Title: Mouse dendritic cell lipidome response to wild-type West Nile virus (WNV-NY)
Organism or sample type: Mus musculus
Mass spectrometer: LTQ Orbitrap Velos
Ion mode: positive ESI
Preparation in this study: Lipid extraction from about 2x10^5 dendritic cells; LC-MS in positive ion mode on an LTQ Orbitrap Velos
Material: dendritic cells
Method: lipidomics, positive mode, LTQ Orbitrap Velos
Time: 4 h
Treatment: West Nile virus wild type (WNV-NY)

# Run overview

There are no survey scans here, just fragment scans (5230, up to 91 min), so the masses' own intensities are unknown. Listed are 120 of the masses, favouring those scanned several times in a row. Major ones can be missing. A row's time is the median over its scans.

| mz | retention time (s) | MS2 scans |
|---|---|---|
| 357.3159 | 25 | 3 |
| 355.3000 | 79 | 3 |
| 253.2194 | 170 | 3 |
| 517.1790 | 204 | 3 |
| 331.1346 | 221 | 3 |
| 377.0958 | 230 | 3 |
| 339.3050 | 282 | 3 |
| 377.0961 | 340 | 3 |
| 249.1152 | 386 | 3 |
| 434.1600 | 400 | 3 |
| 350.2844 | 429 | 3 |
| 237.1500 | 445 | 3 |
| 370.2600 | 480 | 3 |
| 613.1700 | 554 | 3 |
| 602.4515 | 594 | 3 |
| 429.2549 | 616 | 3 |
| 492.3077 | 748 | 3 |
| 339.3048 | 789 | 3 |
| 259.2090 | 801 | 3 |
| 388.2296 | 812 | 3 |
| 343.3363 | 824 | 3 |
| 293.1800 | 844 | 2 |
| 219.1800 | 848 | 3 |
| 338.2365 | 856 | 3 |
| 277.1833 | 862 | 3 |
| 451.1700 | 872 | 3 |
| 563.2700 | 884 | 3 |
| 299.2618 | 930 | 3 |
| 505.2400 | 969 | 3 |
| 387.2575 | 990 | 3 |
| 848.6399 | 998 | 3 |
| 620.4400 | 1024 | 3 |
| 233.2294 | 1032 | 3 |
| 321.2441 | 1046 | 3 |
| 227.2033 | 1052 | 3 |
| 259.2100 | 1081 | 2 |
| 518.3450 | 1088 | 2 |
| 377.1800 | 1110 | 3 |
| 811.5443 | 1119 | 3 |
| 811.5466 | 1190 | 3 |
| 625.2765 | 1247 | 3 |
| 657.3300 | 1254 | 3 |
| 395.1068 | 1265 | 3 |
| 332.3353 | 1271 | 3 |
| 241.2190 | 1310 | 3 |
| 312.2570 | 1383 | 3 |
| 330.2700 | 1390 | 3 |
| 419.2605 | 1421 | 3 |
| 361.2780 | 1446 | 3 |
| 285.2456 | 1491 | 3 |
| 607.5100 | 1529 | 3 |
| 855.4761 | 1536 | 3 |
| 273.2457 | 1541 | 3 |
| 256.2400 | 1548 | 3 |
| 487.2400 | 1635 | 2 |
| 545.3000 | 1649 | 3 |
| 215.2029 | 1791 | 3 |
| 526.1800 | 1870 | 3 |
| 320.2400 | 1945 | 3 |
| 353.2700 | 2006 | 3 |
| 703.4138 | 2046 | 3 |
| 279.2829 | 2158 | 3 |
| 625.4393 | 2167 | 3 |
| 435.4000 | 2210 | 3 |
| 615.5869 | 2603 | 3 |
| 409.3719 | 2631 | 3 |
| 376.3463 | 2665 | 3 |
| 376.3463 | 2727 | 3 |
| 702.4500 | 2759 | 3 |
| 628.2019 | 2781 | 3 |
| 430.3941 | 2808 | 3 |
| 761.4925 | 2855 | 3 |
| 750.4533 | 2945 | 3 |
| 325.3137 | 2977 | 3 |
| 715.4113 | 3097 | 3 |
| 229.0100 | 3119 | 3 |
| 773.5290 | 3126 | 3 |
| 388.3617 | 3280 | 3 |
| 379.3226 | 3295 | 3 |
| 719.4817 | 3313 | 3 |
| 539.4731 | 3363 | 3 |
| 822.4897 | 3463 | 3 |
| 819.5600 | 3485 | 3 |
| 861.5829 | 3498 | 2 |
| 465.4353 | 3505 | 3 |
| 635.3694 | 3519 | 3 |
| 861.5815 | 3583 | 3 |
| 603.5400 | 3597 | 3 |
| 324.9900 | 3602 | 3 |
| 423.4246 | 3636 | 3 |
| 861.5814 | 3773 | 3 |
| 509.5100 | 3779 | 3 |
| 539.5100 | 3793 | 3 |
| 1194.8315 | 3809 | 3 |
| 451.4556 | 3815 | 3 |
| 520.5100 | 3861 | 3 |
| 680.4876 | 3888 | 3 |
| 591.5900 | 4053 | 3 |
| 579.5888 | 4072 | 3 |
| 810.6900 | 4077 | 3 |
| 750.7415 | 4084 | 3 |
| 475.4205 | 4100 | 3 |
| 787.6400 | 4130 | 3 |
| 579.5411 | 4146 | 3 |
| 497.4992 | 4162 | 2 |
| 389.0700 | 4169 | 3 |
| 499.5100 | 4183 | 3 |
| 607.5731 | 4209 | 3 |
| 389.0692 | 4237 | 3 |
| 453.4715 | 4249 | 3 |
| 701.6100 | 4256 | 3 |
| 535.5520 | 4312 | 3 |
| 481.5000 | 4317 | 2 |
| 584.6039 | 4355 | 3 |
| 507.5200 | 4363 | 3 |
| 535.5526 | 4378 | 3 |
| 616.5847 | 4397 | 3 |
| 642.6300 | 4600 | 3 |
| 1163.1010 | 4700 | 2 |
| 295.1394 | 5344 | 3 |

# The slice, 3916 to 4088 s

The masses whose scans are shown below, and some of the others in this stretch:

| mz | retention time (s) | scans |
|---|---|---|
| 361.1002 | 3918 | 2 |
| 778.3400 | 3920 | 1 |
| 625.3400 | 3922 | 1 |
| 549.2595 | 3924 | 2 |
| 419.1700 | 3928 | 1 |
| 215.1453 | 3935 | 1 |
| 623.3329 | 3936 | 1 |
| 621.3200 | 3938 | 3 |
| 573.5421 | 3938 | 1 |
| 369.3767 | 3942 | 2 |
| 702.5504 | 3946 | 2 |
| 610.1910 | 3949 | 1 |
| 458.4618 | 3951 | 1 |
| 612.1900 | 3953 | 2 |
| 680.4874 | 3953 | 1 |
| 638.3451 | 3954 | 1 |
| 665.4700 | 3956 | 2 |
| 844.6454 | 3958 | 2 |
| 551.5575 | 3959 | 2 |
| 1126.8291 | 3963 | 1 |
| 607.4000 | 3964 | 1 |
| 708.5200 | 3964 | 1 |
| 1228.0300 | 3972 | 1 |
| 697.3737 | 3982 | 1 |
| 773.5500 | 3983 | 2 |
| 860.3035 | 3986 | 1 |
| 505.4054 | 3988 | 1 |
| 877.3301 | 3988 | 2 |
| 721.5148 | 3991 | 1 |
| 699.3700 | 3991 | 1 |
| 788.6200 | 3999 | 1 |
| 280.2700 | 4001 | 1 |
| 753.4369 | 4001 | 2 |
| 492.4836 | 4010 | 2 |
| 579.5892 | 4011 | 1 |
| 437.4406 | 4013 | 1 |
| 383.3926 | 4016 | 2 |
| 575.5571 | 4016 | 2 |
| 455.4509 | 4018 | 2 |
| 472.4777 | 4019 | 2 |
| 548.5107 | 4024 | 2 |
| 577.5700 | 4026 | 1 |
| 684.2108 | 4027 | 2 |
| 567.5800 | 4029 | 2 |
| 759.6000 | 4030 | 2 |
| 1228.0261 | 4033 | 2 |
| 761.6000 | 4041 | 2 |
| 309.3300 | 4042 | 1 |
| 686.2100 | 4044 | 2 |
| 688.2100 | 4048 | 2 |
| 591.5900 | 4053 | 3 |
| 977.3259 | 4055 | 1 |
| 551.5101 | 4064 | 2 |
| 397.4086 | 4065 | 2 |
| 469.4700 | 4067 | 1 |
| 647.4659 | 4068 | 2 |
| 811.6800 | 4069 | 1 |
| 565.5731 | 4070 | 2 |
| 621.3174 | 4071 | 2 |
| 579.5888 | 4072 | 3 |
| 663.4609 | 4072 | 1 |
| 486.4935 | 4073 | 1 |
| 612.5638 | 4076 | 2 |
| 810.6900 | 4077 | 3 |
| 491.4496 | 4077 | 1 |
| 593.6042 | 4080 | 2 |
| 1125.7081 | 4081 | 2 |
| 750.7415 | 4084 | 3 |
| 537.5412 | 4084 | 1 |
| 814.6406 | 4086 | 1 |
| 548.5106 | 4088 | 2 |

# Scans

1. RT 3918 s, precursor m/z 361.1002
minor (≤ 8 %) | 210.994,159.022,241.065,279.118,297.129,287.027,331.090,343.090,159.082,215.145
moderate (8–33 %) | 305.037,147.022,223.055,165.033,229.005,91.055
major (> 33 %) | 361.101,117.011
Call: Probably not a sample metabolite as such: calcium adduct ion, CaC17H21O6+.

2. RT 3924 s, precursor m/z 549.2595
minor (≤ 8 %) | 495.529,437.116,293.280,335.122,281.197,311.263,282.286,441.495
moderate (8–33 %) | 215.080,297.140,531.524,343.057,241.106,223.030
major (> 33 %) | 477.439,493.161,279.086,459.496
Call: Ion formula probably C29H43O6P2+. This scan alone may not settle the call. Much of the strong signal is not assigned to this ion.

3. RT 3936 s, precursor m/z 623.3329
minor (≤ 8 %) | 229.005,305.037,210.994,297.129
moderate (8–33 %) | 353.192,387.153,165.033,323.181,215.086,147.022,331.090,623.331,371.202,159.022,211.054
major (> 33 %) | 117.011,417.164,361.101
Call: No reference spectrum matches. Candidate ion formulas, none certain: C33H53O7P2+ 0.12.

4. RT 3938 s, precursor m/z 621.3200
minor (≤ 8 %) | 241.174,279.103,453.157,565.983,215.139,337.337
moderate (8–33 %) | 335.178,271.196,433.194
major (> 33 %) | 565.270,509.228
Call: Ion formula C33H51O7P2+; adduct and structure open. This scan alone may not settle the call.

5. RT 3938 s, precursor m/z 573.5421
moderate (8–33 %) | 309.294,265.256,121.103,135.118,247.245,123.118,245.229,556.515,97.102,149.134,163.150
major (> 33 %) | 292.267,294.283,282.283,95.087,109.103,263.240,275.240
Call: Ion C37H69N2O2+, likely [M+H]+ of C37H68N2O2; structure open. Class: Fatty Acyls.
Annotated peaks: 556.515: C37H66NO2+ (loss of NH3); 309.294: C19H37N2O+; 294.283: C19H36NO+; 292.267: C19H34NO+; 282.283: C18H36NO+; 275.240: C19H31O+; 265.256: C18H33O+; 263.240: C18H31O+; 247.245: C18H31+; 245.229: C18H29+; 163.150: C12H19+; 149.134: C11H17+; 135.118: C10H15+; 123.118: C9H15+; 121.103: C9H13+; 109.103: C8H13+; 97.102: C7H13+; 95.087: C7H11+
Chance of each structure for C37H68N2O2 [M+H]+: CCCCCC=CCC=CCCCCCCCC(=O)NCNC(=O)CCCCCCCC=CCCCCCCCC (in silico): 0.21; something else: 0.79

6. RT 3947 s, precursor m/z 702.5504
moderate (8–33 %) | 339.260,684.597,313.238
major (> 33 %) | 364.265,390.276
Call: Ion formula C39H77NO7P+; adduct and structure open. Class: Glycerophospholipids.
Annotated peaks: 313.238: C18H33O4+

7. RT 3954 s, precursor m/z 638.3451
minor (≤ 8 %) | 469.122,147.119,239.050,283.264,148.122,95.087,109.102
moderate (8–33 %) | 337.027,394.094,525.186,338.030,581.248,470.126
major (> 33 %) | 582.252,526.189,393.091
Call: Ion formula probably C33H54NO7P2+. Another ion of the same compound would help confirm this. Much of the strong signal is not assigned to this ion.

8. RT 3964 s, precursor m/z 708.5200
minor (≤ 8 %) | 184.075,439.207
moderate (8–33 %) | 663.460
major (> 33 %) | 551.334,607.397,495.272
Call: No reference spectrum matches. Candidate ion formulas, none certain: C37H75NO9P+ 0.19. Losses from the precursor: C2H7N to 663.460.

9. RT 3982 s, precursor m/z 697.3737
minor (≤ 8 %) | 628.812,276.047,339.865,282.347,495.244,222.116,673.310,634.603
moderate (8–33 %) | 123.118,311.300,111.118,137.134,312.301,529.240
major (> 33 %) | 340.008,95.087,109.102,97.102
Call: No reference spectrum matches. Formula: undetermined. By mass alone: 111.118 C8H15+, 97.102 C7H13+.

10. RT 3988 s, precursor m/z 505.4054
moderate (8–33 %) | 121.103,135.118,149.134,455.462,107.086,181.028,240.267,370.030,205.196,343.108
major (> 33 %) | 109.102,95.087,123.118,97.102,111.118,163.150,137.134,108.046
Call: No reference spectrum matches. Candidate ion formulas, none certain: C35H53O2+ 0.33; C30H53N2O4+ 0.10. By mass alone: 111.118 C8H15+, 97.102 C7H13+.

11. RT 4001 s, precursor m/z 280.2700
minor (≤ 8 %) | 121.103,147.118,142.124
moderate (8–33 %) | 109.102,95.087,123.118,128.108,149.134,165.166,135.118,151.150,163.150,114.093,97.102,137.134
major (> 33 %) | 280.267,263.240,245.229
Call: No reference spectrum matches. Formula: undetermined.

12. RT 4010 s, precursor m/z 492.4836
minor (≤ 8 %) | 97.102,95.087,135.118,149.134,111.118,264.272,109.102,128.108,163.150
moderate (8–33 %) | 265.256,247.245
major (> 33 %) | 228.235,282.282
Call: Ion C32H62NO2+, likely [M+H]+ of C32H61NO2; structure open. Class: Fatty Acyls.
Annotated peaks: 282.282: C18H36NO+; 265.256: C18H33O+; 247.245: C18H31+; 228.235: C14H30NO+
Chance of each structure for C32H61NO2 [M+H]+: CCCCCCCCC=CCCCCCCCC(=O)NC(=O)CCCCCCCCCCCCC (in silico): 0.20; something else: 0.80

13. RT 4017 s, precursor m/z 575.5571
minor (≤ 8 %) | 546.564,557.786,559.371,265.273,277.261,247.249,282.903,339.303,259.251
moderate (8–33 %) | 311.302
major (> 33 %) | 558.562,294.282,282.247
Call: Ion formula probably C37H71N2O2+. Much of the strong signal is not assigned to this ion.

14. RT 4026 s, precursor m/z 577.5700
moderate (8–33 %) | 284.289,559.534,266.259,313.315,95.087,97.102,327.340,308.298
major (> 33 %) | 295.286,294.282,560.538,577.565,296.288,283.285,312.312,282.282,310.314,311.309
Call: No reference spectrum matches. Formula: undetermined. By mass alone: 97.102 C7H13+.

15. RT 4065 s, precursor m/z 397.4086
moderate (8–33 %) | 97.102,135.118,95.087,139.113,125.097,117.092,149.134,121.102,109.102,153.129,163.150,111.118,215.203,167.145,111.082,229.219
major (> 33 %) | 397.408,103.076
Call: Ion C26H53O2+, likely [M+H]+ of C26H52O2; structure open. Class: Fatty Acyls.
Annotated peaks: 397.408: C26H53O2+ (precursor); 229.219: C14H29O2+ (loss of C12H24); 215.203: C13H27O2+ (loss of C13H26); 167.145: C11H19O+; 163.150: C12H19+; 153.129: C10H17O+; 149.134: C11H17+; 139.113: C9H15O+; 135.118: C10H15+; 125.097: C8H13O+; 121.102: C9H13+; 117.092: C6H13O2+; 111.118: C8H15+; 111.082: C7H11O+; 109.102: C8H13+; 103.076: C5H11O2+; 97.102: C7H13+; 95.087: C7H11+
Chance of each structure for C26H52O2 [M+H]+: Methyl pentacosanoate, CCCCCCCCCCCCCCCCCCCCCCCCC(=O)OC: 0.11; Ethyl tetracosanoate, CCCCCCCCCCCCCCCCCCCCCCCC(=O)OCC: 0.04; octyl octadecanoate, CCCCCCCCCCCCCCCCCC(=O)OCCCCCCCC: 0.03; something else: 0.82

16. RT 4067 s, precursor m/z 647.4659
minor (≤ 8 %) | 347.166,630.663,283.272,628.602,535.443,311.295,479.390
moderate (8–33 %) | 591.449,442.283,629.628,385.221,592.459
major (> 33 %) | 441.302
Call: Ion formula probably C42H64O3P+. This scan alone may not settle the call.

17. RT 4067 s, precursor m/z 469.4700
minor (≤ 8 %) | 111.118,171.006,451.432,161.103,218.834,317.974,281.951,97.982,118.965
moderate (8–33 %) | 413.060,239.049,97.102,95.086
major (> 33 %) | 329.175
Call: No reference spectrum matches. Formula: undetermined. By mass alone: 111.118 C8H15+, 97.102 C7H13+.

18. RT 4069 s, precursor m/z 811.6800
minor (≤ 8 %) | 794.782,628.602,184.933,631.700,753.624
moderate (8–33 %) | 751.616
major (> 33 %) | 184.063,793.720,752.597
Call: Ion formula probably C47H92N2O6P+.

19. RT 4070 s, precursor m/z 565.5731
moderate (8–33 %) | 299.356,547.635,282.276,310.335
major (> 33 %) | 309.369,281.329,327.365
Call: Ion formula C36H73N2O2+; adduct and structure open. This scan alone may not settle the call. Much of the strong signal is not assigned to this ion.

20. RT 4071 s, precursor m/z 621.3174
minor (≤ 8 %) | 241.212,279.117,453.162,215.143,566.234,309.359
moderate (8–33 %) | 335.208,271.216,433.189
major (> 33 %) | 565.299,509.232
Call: Ion formula C33H51O7P2+; adduct and structure open. This scan alone may not settle the call.

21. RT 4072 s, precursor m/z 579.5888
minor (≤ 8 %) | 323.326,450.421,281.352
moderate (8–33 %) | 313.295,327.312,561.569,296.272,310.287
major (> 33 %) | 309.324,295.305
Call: Ion formula C37H75N2O2+; adduct and structure open. Class: Fatty Acyls. This scan alone may not settle the call.
Annotated peaks: 313.295: C23H37+; 295.305: C20H39O+

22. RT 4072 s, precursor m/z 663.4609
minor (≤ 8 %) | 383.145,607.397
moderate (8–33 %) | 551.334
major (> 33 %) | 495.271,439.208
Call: [M+H]+ of C42H63O4P; probably Tris(2,4-di-tert-butylphenyl)phosphate, CC(C)(C)c1ccc(OP(=O)(Oc2ccc(C(C)(C)C)cc2C(C)(C)C)Oc2ccc(C(C)(C)C)cc2C(C)(C)C)c(C(C)(C)C)c1 or a near isomer.
Annotated peaks: 551.334: C34H48O4P+ (loss of C8H16); 495.271: C30H40O4P+ (loss of C12H24); 439.208: C26H32O4P+; 383.145: C22H24O4P+
Chance of each structure for C42H63O4P [M+H]+: Tris(2,4-di-tert-butylphenyl)phosphate, CC(C)(C)c1ccc(OP(=O)(Oc2ccc(C(C)(C)C)cc2C(C)(C)C)Oc2ccc(C(C)(C)C)cc2C(C)(C)C)c(C(C)(C)C)c1: 0.38; tris(3,5-ditert-butylphenyl) phosphate, CC(C)(C)c1cc(OP(=O)(Oc2cc(C(C)(C)C)cc(C(C)(C)C)c2)Oc2cc(C(C)(C)C)cc(C(C)(C)C)c2)cc(C(C)(C)C)c1: 0.04; something else: 0.58

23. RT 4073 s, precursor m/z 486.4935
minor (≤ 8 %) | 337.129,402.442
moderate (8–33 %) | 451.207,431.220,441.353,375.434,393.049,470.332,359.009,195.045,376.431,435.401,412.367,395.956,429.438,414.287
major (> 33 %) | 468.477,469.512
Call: Ion formula probably C30H64NO3+. This scan alone may not settle the call.

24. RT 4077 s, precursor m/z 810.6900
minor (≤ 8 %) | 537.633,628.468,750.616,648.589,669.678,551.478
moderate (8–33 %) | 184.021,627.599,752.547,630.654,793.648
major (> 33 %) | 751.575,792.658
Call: Ion formula probably C48H92NO8+. This scan alone may not settle the call. Much of the strong signal is not assigned to this ion.

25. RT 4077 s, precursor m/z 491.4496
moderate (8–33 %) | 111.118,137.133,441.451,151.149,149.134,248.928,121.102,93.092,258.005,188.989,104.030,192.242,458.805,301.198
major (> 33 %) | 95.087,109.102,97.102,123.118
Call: Ion formula probably C32H59O3+. Another ion of the same compound would help confirm this.
Annotated peaks: 151.149: C11H19+; 149.134: C11H17+; 137.133: C10H17+; 123.118: C9H15+; 121.102: C9H13+; 111.118: C8H15+; 109.102: C8H13+; 97.102: C7H13+; 95.087: C7H11+

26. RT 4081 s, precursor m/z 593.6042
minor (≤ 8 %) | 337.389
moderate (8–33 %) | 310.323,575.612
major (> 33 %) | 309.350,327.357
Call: Ion formula C38H77N2O2+; adduct and structure open. This scan alone may not settle the call.

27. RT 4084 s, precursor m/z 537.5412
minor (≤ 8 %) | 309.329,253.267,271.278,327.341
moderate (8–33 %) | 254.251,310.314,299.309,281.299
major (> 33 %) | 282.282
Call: Ion C34H69N2O2+, likely [M+H]+ of C34H68N2O2; structure open. Class: Fatty Acyls.
Annotated peaks: 310.314: C20H40NO+; 299.309: C18H39N2O+; 282.282: C18H36NO+; 281.299: C18H37N2+; 254.251: C16H32NO+

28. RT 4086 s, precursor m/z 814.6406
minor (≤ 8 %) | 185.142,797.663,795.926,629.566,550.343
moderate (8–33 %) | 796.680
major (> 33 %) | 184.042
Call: Ion formula probably C46H89NO8P+.
Annotated peaks: 184.042: C11H6NO2+

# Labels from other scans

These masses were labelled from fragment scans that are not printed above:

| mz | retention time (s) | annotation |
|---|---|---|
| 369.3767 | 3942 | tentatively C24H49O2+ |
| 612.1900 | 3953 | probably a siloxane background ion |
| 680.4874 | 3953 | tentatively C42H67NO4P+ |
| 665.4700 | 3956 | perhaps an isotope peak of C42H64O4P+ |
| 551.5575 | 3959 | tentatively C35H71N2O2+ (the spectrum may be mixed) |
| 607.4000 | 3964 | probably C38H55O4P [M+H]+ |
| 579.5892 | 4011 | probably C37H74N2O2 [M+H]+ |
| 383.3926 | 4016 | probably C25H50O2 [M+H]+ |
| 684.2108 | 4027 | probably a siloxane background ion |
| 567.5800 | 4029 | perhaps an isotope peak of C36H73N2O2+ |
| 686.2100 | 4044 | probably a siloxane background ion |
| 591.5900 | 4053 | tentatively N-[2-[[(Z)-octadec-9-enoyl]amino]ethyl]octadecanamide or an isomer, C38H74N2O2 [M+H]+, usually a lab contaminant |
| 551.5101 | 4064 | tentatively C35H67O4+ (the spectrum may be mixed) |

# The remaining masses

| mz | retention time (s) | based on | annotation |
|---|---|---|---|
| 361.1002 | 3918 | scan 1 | probably a calcium adduct ion |
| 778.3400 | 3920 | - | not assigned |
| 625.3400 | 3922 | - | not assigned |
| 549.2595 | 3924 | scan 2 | tentatively C29H43O6P2+ (the spectrum may be mixed) |
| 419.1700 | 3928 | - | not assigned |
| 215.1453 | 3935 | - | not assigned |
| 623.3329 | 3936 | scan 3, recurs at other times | not assigned (perhaps background, or a peak's tail) |
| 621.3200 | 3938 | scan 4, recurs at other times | probably C33H51O7P2+ (perhaps background, or a peak's tail) |
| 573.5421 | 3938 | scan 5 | probably C37H68N2O2 [M+H]+ |
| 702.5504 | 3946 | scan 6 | C39H77NO7P+ |
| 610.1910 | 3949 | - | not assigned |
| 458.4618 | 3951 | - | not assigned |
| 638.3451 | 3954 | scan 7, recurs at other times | tentatively C33H54NO7P2+ (the spectrum may be mixed) (perhaps background, or a peak's tail) |
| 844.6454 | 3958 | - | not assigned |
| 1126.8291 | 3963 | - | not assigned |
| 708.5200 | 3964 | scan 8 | not assigned |
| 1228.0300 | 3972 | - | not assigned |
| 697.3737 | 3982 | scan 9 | not assigned |
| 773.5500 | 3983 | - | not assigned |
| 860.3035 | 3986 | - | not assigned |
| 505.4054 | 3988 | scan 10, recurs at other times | not assigned (perhaps background, or a peak's tail) |
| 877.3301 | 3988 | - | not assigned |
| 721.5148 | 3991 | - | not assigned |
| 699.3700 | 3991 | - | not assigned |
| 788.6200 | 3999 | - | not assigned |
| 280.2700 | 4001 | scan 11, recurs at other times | not assigned (perhaps background, or a peak's tail) |
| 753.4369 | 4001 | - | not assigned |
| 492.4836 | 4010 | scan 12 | probably C32H61NO2 [M+H]+ |
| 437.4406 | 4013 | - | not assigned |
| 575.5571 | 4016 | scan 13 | tentatively C37H71N2O2+ (the spectrum may be mixed) |
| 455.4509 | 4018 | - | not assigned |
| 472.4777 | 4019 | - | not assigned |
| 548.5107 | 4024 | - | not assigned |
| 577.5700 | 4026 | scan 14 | not assigned |
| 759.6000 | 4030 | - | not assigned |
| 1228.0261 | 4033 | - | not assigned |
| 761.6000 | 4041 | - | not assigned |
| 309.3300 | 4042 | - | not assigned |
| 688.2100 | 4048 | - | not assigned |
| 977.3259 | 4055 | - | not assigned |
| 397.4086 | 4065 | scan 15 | probably C26H52O2 [M+H]+ |
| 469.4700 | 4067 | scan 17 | not assigned |
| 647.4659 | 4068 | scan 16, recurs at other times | tentatively C42H64O3P+ (perhaps background, or a peak's tail) |
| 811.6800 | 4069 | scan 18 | tentatively C47H92N2O6P+ |
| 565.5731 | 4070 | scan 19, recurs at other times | probably C36H73N2O2+ (the spectrum may be mixed) (perhaps background, or a peak's tail) |
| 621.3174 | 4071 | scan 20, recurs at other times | probably C33H51O7P2+ (perhaps background, or a peak's tail) |
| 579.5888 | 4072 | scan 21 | probably C37H75N2O2+ |
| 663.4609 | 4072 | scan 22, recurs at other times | likely Tris(2,4-di-tert-butylphenyl)phosphate or an isomer, C42H63O4P [M+H]+, usually a lab contaminant (perhaps background, or a peak's tail) |
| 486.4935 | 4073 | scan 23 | tentatively C30H64NO3+ |
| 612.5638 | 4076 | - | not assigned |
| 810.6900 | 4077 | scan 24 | tentatively C48H92NO8+ (the spectrum may be mixed) |
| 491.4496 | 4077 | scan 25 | tentatively C32H59O3+ |
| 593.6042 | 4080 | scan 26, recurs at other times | probably C38H77N2O2+ (perhaps background, or a peak's tail) |
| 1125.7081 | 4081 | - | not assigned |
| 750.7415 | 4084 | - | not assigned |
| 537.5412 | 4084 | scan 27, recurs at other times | probably C34H68N2O2 [M+H]+ (perhaps background, or a peak's tail) |
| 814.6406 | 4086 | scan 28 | tentatively C46H89NO8P+ |
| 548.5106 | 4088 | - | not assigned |